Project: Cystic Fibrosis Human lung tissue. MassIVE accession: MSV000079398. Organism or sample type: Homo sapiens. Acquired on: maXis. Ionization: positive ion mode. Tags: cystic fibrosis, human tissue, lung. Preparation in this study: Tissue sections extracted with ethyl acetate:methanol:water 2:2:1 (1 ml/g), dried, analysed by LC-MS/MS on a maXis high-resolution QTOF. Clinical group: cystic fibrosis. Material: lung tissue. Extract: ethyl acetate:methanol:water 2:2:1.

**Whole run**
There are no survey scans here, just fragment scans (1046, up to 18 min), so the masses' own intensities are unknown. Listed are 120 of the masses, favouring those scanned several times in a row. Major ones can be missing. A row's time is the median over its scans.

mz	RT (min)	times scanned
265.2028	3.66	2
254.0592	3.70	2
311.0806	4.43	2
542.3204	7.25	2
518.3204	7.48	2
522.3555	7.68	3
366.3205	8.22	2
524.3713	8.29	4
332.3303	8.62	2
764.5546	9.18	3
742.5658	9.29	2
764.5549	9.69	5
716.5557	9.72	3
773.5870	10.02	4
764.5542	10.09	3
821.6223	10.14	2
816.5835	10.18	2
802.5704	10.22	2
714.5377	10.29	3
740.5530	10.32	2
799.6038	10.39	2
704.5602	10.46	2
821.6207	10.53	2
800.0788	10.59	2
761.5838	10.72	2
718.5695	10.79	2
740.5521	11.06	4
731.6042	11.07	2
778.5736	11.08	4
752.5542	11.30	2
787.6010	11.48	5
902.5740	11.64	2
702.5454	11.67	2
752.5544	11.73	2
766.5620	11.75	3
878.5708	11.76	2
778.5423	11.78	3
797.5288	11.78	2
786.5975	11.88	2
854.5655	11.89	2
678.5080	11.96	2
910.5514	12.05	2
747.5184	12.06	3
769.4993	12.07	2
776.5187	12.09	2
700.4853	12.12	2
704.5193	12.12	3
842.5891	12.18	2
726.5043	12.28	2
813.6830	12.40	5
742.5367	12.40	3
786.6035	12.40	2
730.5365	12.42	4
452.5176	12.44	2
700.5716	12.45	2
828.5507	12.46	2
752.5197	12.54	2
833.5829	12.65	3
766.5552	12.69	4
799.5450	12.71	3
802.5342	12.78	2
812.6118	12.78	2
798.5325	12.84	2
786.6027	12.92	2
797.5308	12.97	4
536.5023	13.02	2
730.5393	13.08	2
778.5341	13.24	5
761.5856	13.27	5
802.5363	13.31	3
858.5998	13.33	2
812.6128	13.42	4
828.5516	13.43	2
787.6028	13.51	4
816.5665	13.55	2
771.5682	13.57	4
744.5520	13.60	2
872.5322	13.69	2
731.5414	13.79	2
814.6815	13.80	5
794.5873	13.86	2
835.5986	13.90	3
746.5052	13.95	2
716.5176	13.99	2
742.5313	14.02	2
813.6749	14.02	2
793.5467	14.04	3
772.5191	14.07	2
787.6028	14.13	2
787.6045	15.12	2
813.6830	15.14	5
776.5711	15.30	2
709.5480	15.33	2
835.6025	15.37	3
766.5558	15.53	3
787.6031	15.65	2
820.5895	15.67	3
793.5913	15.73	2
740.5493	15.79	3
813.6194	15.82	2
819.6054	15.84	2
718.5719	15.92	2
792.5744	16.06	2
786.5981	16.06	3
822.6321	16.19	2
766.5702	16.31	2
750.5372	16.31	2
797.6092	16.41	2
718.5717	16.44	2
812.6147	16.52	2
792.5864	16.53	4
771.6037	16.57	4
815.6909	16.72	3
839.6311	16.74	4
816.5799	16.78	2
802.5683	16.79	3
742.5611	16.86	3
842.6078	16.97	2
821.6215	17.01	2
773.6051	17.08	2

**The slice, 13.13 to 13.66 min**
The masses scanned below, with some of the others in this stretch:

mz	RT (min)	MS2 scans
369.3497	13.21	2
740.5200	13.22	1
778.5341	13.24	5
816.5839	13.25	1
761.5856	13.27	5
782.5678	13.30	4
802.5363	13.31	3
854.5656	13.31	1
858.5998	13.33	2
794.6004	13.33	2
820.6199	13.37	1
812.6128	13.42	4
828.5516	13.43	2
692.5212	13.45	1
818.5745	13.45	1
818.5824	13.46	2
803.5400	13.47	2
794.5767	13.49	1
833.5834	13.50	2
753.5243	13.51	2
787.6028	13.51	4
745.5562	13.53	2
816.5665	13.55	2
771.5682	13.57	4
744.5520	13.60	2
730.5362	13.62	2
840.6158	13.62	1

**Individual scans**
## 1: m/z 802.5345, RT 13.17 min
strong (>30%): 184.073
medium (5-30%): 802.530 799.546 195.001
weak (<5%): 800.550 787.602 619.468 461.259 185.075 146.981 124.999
Best ion formula, uncertain: C46H77NO8P+. This scan alone may not settle the call.

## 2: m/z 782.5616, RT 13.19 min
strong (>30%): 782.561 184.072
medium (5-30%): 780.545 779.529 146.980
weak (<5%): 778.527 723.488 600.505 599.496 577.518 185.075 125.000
Best ion formula, uncertain: C44H81NO8P+. Likely class: Glycerophospholipids.
Peak assignments:
- 577.518 C37H69O4+
- 782.561 C44H81NO8P+ (precursor)

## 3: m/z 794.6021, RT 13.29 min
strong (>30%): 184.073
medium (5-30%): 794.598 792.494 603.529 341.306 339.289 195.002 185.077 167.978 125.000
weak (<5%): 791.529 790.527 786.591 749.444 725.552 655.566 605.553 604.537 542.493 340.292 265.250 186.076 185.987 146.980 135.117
Ion C46H85NO7P+, likely [M+H]+ of C46H84NO7P; structure open. Likely class: Glycerophospholipids.
Peak assignments:
- 339.289 C21H39O3+
- 341.306 C21H41O3+
- 604.537 C35H75NO4P+
- 794.598 C46H85NO7P+ (precursor)

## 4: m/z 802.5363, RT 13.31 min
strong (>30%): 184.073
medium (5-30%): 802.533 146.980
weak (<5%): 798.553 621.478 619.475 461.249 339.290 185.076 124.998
Best ion formula, uncertain: C46H77NO8P+. This scan alone may not settle the call.

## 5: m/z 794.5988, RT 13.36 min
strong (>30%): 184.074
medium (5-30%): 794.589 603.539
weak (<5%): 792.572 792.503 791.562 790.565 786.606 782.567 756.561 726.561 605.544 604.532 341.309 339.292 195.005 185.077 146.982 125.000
Likely the lipid PC O-38:5 (C46H84NO7P, [M+H]+).
Peak assignments:
- 603.539 C39H71O4+

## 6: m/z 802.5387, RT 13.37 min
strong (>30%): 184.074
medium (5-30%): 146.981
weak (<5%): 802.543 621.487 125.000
Best ion formula, uncertain: C44H78NNaO8P+. Likely class: Glycerophospholipids.

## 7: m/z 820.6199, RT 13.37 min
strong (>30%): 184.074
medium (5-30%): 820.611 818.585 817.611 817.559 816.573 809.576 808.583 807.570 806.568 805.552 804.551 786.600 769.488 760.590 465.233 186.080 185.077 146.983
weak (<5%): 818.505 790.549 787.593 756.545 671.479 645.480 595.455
[M+H]+ of PC O-40:6, C48H86NO7P. This scan alone may not settle the call.
Peak assignments:
- 645.480 C36H70O7P+
- 820.611 C48H87NO7P+ (precursor)

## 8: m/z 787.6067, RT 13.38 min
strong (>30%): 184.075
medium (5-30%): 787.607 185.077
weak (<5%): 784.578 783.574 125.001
Best ion formula, uncertain: C44H85NO8P+. Likely class: Glycerophospholipids. The selected precursor is its M+1 isotope peak.

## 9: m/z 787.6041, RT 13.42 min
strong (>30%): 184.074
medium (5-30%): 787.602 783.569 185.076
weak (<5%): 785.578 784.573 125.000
Composition C44H85NO8P+; not identified further. Likely class: Glycerophospholipids. The selected precursor is its M+1 isotope peak.

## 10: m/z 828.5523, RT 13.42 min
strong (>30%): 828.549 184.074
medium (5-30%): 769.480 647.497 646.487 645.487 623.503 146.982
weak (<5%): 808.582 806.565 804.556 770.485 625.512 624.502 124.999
Best ion formula, uncertain: C46H80NNaO8P+. Likely class: Glycerophospholipids.
Peak assignments:
- 769.480 C43H71NaO8P+ loss of C3H9N
- 828.549 C46H80NNaO8P+ (precursor)

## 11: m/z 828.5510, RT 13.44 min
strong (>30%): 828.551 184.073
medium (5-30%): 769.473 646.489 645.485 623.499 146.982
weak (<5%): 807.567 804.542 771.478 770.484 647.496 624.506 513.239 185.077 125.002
Best ion formula, uncertain: C46H80NNaO8P+. Likely class: Glycerophospholipids.
Peak assignments:
- 769.473 C43H71NaO8P+ loss of C3H9N
- 828.551 C46H80NNaO8P+ (precursor)

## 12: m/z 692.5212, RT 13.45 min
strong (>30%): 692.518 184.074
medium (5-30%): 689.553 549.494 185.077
[M+H]+ of PC 29:0, C37H74NO8P.

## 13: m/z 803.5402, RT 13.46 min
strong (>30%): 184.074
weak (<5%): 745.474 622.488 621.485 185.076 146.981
Tentatively the lipid PC 38:8 (C46H76NO8P, [M+H]+). The selected precursor is its M+1 isotope peak.

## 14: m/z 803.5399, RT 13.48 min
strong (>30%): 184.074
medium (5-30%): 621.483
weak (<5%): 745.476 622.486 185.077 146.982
Tentatively the lipid PC 38:8 (C46H76NO8P, [M+H]+). The selected precursor is its M+1 isotope peak.

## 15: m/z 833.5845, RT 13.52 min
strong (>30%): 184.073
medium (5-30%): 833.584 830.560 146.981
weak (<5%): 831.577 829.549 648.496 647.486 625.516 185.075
Tentatively the lipid PC 40:7 (C48H82NO8P, [M+H]+). The selected precursor is its M+1 isotope peak.

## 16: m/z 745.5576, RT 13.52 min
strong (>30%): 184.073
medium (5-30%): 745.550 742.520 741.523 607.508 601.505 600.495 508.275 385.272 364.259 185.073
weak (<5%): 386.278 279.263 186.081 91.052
Best ion formula, uncertain: C41H79NO8P+.

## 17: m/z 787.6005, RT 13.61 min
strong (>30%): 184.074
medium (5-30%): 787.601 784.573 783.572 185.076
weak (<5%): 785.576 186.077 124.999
Best ion formula, uncertain: C44H85NO8P+. The selected precursor is its M+1 isotope peak.

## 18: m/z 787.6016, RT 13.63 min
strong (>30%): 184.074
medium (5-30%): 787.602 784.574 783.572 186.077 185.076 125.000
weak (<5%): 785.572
Composition C44H85NO8P+; not identified further. Likely class: Glycerophospholipids. The selected precursor is its M+1 isotope peak.

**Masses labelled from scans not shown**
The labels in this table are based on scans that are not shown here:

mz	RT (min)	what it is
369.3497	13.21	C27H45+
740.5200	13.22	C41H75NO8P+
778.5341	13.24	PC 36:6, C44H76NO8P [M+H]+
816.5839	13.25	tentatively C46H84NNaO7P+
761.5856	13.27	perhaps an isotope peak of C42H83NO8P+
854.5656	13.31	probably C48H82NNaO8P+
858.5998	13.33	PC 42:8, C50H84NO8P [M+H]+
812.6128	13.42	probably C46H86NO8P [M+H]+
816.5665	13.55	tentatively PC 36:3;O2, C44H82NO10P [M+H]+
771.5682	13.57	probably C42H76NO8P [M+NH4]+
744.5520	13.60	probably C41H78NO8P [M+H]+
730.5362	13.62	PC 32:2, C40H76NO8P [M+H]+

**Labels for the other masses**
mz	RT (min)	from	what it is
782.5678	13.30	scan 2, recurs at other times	tentatively C44H81NO8P+ (perhaps background, or a peak's tail)
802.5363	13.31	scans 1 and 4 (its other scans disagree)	tentatively C46H77NO8P+
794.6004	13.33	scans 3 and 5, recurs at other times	likely PC O-38:5, C46H84NO7P [M+H]+ (perhaps background, or a peak's tail)
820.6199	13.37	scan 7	likely PC O-40:6, C48H86NO7P [M+H]+
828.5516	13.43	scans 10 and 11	tentatively C46H80NNaO8P+
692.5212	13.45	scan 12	PC 29:0, C37H74NO8P [M+H]+
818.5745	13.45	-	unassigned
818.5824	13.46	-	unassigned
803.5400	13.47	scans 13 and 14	perhaps an isotope peak of C46H77NO8P+
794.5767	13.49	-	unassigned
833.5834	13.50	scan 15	perhaps an isotope peak of C48H83NO8P+
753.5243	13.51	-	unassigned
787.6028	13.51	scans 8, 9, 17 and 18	perhaps an isotope peak of C44H85NO8P+
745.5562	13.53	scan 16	perhaps an isotope peak of C41H79NO8P+
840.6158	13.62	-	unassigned